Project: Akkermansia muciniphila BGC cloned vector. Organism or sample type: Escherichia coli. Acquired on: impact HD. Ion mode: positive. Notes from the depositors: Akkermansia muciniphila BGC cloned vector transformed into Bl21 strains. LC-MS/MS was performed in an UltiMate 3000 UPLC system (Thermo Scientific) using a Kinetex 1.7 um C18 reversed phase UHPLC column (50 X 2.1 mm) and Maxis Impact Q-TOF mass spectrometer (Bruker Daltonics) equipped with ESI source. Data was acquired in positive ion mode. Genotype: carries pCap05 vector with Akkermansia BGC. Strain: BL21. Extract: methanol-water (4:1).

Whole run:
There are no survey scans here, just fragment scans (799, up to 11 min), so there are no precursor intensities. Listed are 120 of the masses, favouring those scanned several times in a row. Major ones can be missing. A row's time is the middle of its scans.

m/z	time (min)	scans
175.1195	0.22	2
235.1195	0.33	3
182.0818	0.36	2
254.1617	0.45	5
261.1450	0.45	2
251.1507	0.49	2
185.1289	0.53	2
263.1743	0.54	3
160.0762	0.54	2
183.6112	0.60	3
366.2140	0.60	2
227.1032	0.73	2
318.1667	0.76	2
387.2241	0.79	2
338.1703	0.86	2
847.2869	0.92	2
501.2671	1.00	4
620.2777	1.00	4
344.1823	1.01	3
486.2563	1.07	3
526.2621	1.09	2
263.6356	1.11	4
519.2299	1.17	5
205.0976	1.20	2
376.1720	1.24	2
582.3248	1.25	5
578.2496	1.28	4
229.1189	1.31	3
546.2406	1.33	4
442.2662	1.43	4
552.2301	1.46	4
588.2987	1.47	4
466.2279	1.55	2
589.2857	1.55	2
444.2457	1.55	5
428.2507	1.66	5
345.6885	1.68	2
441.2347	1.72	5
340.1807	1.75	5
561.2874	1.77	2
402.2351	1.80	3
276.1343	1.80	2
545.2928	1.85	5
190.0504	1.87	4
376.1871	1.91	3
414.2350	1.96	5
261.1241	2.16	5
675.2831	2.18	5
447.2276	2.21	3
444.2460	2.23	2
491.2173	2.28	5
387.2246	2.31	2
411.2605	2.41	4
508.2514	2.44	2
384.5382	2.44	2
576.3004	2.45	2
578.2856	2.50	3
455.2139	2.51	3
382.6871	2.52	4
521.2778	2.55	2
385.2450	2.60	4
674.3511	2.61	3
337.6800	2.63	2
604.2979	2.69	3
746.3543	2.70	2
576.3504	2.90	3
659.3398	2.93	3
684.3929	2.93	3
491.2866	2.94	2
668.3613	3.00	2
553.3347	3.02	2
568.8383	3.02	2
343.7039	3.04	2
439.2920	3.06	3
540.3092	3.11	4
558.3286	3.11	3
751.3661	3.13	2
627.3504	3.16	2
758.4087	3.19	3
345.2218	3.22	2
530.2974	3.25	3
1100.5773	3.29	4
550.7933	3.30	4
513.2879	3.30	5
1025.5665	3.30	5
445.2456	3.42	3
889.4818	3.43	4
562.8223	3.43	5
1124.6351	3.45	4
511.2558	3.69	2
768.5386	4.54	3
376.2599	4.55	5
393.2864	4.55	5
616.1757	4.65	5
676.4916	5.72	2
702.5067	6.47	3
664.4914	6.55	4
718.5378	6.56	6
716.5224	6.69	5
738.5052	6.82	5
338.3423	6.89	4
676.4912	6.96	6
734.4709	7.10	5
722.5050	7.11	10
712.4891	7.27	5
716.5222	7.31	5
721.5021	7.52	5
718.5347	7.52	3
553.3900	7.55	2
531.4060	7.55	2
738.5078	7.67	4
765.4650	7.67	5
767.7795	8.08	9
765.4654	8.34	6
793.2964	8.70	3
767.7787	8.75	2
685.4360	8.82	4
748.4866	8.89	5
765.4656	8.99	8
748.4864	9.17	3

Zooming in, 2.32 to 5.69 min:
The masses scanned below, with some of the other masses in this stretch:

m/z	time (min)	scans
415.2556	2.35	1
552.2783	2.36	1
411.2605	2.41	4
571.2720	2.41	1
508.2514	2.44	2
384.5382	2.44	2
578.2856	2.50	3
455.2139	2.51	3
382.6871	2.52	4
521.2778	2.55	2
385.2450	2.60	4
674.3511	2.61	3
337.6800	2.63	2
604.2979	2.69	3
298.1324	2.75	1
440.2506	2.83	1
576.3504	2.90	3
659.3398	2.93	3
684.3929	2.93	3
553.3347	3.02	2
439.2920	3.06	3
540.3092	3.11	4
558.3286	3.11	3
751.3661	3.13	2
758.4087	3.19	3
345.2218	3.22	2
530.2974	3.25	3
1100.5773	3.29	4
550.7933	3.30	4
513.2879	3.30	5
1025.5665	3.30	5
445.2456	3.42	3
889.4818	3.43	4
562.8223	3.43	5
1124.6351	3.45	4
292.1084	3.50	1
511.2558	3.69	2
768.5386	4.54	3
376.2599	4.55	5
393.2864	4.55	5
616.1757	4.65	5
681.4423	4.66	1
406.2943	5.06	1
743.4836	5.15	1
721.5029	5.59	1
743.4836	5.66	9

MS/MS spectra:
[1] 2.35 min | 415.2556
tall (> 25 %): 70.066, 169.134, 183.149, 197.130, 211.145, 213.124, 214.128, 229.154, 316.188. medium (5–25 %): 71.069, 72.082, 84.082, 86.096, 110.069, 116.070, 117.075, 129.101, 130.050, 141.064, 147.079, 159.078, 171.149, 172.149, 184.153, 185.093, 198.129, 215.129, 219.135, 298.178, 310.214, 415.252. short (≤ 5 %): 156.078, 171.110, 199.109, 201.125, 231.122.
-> Likely formula C19H34N4O6 ([M+H]+, ion C19H35N4O6+). Estimated probability 0.85. Likely class: Polypeptides.
Assigned peaks: m/z 70.066 C4H8N+; m/z 72.082 C4H10N+; m/z 84.082 C5H10N+; m/z 86.096 C5H12N+; m/z 116.070 C5H10NO2+; m/z 130.050 C5H8NO3+; m/z 156.078 C6H10N3O2+; m/z 159.078 C6H11N2O3+; m/z 169.134 C9H17N2O+; m/z 183.149 C10H19N2O+; m/z 185.093 C8H13N2O3+; m/z 197.130 C10H17N2O2+; m/z 198.129 C14H16N+; m/z 199.109 C9H15N2O3+; m/z 201.125 C9H17N2O3+; m/z 211.145 C11H19N2O2+; m/z 213.124 C10H17N2O3+; m/z 219.135 C9H19N2O4+; m/z 298.178 C14H24N3O4+; m/z 310.214 C16H28N3O3+; m/z 316.188 C14H26N3O5+ (loss of C5H9NO); m/z 415.252 precursor

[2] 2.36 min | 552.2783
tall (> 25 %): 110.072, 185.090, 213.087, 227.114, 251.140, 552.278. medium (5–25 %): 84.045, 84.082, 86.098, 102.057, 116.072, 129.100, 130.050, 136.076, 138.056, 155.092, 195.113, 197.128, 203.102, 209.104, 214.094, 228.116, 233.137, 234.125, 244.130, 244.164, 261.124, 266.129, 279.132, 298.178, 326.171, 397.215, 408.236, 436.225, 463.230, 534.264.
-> Ion formula probably C24H38N7O8+. Estimated probability 0.59.
Assigned peaks: m/z 84.045 C4H6NO+; m/z 84.082 C5H10N+; m/z 110.072 C5H8N3+; m/z 116.072 C5H10NO2+; m/z 130.050 C5H8NO3+; m/z 136.076 C8H10NO+; m/z 138.056 C7H8NO2+; m/z 155.092 C6H11N4O+; m/z 195.113 C10H15N2O2+; m/z 197.128 C10H17N2O2+; m/z 209.104 C9H13N4O2+; m/z 213.087 C9H13N2O4+; m/z 227.114 C8H19O7+; m/z 233.137 C7H17N6O3+; m/z 234.125 C12H16N3O2+; m/z 244.130 C10H18N3O4+; m/z 251.140 C13H19N2O3+; m/z 261.124 C14H17N2O3+; m/z 266.129 C14H14N6+•; m/z 279.132 C9H19N4O6+; m/z 436.225 C23H28N6O3+•; m/z 463.230 C21H31N6O6+ (loss of C3H7NO2); m/z 552.278 precursor

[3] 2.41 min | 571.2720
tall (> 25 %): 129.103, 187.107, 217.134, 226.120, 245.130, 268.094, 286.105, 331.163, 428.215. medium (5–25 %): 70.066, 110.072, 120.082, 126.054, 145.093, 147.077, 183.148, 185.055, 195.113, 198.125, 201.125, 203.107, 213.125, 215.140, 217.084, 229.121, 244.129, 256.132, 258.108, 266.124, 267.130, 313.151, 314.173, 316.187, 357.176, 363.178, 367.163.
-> Small ions: 147.077 C5H11N2O3+, 129.103 C6H13N2O+, 110.072 C5H8N3+. Commonly read as 110.072 (histidine immonium), though other structures fit.

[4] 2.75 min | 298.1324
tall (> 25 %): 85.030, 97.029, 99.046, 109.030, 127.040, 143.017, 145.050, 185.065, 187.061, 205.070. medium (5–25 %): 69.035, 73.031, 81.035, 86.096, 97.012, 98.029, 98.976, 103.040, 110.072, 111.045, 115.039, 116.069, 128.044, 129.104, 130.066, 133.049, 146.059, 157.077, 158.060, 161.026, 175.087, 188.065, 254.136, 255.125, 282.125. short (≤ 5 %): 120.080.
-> Small ions: 157.077 C10H9N2+, 97.029 C5H5O2+, 86.096 C5H12N+. Tentative formulas, best first: C11H24NO6S+, score 0.09.

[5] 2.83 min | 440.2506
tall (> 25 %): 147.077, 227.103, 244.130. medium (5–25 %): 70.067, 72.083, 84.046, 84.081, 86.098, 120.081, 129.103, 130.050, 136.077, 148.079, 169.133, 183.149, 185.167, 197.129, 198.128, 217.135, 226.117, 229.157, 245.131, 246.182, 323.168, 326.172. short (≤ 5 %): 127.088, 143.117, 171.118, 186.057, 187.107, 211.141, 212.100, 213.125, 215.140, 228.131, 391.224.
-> Small ions: 147.077 C5H11N2O3+, 136.077 C8H10NO+, 129.103 C6H13N2O+, 120.081 C8H10N+, 84.081 C5H10N+.

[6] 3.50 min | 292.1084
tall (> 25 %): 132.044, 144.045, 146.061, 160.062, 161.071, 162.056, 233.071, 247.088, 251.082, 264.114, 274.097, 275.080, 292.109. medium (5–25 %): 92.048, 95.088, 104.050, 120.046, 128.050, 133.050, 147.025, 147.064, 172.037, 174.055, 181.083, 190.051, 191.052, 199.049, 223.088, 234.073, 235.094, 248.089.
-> Ion formula probably C17H14N3O2+. Estimated probability 0.83.
Assigned peaks: m/z 104.050 C7H6N+; m/z 128.050 C9H6N+; m/z 144.045 C9H6NO+; m/z 146.061 C9H8NO+; m/z 161.071 C9H9N2O+; m/z 162.056 C9H8NO2+; m/z 174.055 C10H8NO2+; m/z 223.088 C14H11N2O+ (loss of C3H3NO); m/z 233.071 C15H9N2O+ (loss of C2H5NO); m/z 247.088 C16H11N2O+ (loss of CH3NO); m/z 251.082 C15H11N2O2+ (loss of C2H3N); m/z 264.114 C16H14N3O+ (loss of CO); m/z 292.109 precursor

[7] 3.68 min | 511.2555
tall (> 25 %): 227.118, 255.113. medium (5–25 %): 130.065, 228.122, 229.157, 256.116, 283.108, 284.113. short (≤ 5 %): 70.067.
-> Likely formula C27H34N4O6 ([M+H]+, ion C27H35N4O6+).

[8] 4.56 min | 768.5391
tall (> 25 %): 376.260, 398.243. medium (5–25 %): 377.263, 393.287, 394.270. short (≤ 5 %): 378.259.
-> Tentatively CC(C)(C)C(=O)Nc1cc(NC(=O)C(C)(C)C)cc(NC(=O)C(C)(C)C)c1 (C21H33N3O3, [2M+NH4]+). This ion alone may not settle the call. Estimated probability 0.65.
Assigned peaks: m/z 376.260 C21H34N3O3+; m/z 393.287 C21H37N4O3+; m/z 394.270 C19H34N6O3+•

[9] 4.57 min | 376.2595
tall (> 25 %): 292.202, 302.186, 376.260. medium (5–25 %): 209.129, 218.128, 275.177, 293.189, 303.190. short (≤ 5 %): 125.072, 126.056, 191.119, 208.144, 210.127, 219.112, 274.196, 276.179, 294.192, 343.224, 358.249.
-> Elutes with scan 8, and together they fit one molecule, C21H33N3O3, as [2M+NH4]+ there and [M+H]+ here. So this ion is probably C21H34N3O3+.
Assigned peaks: m/z 125.072 C6H9N2O+; m/z 126.056 C6H8NO2+; m/z 191.119 C11H15N2O+; m/z 209.129 C11H17N2O2+; m/z 275.177 C16H23N2O2+; m/z 292.202 C16H26N3O2+ (loss of C5H8O); m/z 293.189 C19H23N3+•; m/z 358.249 C21H32N3O2+ (loss of H2O); m/z 376.260 precursor

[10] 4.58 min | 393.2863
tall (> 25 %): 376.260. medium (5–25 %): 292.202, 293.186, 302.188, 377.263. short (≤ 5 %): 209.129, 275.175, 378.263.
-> Appears at about the same time as scan 8, and the two masses fit one molecule, C21H33N3O3, as [2M+NH4]+ there and [M+NH4]+ here. That would make the ion C21H37N4O3+.

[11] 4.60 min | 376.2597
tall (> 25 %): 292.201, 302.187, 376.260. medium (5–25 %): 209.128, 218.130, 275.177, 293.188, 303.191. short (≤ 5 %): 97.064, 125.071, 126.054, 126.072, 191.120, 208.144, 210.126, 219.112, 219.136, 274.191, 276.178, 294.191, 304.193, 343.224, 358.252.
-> Elutes with scan 8, and the two masses fit one molecule, C21H33N3O3, as [2M+NH4]+ there and [M+H]+ here. Tentatively CC(C)(C)C(=O)Nc1cc(NC(=O)C(C)(C)C)cc(NC(=O)C(C)(C)C)c1 (C21H33N3O3, [M+H]+). This scan alone may not settle the call. Estimated probability 0.62.
Assigned peaks: m/z 125.071 C6H9N2O+; m/z 218.130 C12H16N3O+; m/z 275.177 C16H23N2O2+; m/z 293.188 C16H25N2O3+ (loss of C5H9N); m/z 302.187 C17H24N3O2+ (loss of C4H10O); m/z 376.260 precursor
Chance of each structure for C21H33N3O3 [M+H]+: CC(C)(C)C(=O)Nc1cc(NC(=O)C(C)(C)C)cc(NC(=O)C(C)(C)C)c1 62%; N-[3,5-bis(2-methylbutanoylamino)phenyl]-2-methylbutanamide, CCC(C)C(=O)Nc1cc(NC(=O)C(C)CC)cc(NC(=O)C(C)CC)c1 4%; N-[3,5-bis(3-methylbutanoylamino)phenyl]-3-methylbutanamide, CC(C)CC(=O)Nc1cc(NC(=O)CC(C)C)cc(NC(=O)CC(C)C)c1 3%; not listed 31%

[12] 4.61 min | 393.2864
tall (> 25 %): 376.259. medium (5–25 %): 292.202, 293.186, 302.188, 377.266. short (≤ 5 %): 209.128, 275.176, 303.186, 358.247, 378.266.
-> Elutes with scan 8, and together they fit one molecule, C21H33N3O3, as [2M+NH4]+ there and [M+NH4]+ here. The ion is then C21H37N4O3+.

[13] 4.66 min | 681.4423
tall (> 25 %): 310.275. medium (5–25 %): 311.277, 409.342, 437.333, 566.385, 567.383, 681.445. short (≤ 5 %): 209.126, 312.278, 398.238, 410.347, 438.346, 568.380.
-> Ion formula probably C35H61N4O9+. Estimated probability 0.66.
Assigned peaks: m/z 310.275 C19H36NO2+; m/z 567.383 C34H51N2O5+; m/z 681.445 precursor

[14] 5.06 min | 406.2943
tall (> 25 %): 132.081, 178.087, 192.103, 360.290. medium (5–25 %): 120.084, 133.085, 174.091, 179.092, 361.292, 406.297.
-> [M+H]+ of C24H39NO4; a weak lead is 2-[(3-dodecoxy-3-oxopropyl)amino]-3-phenylpropanoic acid, CCCCCCCCCCCCOC(=O)CCNC(Cc1ccccc1)C(=O)O or something close to it. Estimated probability 0.68.
Assigned peaks: m/z 132.081 C9H10N+; m/z 174.091 C11H12NO+; m/z 178.087 C10H12NO2+; m/z 192.103 C11H14NO2+; m/z 406.297 precursor

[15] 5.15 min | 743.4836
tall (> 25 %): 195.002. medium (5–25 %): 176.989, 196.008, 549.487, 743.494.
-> Composition C38H73NaO10P+; not identified further. This scan alone may not settle the call.

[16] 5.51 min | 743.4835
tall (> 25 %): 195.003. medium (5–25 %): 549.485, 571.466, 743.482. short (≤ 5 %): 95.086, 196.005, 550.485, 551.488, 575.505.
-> Composition C38H73NaO10P+; not identified further. This scan alone may not settle the call.

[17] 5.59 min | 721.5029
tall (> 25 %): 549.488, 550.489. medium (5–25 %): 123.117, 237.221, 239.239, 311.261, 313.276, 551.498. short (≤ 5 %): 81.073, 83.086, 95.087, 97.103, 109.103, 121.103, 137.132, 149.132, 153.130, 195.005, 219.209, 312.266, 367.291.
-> Composition C38H74O10P+; not identified further.

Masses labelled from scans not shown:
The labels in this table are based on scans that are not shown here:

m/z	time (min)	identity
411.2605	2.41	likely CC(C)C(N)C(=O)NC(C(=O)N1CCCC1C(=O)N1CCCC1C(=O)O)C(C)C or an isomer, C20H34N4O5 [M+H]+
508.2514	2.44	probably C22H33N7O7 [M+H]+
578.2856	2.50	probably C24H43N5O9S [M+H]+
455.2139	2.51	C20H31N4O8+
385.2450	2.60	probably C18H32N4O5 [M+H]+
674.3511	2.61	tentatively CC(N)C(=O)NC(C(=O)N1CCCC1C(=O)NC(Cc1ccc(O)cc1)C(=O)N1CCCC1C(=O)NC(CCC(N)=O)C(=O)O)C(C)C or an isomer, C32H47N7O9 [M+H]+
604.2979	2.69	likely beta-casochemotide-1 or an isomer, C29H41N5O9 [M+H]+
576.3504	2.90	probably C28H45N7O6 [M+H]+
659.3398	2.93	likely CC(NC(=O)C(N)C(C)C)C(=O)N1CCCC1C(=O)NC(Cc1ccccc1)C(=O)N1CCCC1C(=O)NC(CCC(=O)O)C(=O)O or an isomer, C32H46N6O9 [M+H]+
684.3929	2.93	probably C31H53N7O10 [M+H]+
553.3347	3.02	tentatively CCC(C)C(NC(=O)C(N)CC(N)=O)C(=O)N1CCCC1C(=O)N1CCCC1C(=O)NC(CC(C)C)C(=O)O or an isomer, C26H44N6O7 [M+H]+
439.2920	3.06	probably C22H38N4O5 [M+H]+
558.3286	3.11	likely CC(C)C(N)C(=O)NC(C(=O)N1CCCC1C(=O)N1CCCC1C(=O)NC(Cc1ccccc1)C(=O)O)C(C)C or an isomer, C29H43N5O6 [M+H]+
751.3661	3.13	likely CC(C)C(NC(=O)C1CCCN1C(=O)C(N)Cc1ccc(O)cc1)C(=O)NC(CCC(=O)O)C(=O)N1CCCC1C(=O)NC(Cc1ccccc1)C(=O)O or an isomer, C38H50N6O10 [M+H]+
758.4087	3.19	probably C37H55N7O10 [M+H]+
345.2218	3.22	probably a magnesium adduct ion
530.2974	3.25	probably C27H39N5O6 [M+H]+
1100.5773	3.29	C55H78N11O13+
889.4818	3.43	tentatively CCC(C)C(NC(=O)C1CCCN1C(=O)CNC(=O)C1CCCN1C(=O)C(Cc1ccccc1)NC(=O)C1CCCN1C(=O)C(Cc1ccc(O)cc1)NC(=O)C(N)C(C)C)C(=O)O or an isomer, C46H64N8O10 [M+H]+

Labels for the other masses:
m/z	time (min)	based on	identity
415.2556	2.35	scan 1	probably C19H34N4O6 [M+H]+
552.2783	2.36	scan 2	tentatively C24H38N7O8+
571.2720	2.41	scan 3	not assigned
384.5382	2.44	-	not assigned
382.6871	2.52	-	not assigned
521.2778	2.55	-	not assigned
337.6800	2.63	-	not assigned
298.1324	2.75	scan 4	not assigned
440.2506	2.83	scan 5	not assigned
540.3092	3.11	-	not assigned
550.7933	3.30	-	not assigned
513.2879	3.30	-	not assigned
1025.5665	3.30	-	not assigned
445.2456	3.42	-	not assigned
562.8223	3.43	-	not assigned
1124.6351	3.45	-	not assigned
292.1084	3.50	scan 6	tentatively C17H14N3O2+
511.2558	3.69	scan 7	probably C27H34N4O6 [M+H]+
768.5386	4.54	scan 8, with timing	probably [2M+NH4]+ of the molecule that gives 376.2599 (C21H33N3O3), usually a lab contaminant
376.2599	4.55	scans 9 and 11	tentatively CC(C)(C)C(=O)Nc1cc(NC(=O)C(C)(C)C)cc(NC(=O)C(C)(C)C)c1, C21H33N3O3 [M+H]+, usually a lab contaminant
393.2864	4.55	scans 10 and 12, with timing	probably [M+NH4]+ of the molecule that gives 376.2599 (C21H33N3O3), usually a lab contaminant
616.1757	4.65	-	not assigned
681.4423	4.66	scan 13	tentatively C35H61N4O9+
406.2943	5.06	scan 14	tentatively 2-[(3-dodecoxy-3-oxopropyl)amino]-3-phenylpropanoic acid or an isomer, C24H39NO4 [M+H]+
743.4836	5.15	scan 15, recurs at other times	probably C38H73NaO10P+ (perhaps background, or a peak's tail)
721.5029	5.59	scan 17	probably C38H74O10P+
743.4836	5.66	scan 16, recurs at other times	probably C38H73NaO10P+ (perhaps background, or a peak's tail)

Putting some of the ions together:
- At 4.55 min, 3 masses probably come from one molecule, tentatively CC(C)(C)C(=O)Nc1cc(NC(=O)C(C)(C)C)cc(NC(=O)C(C)(C)C)c1 (C21H33N3O3), usually a lab contaminant: 376.2599 [M+H]+, 393.2864 [M+NH4]+ and 768.5386 [2M+NH4]+.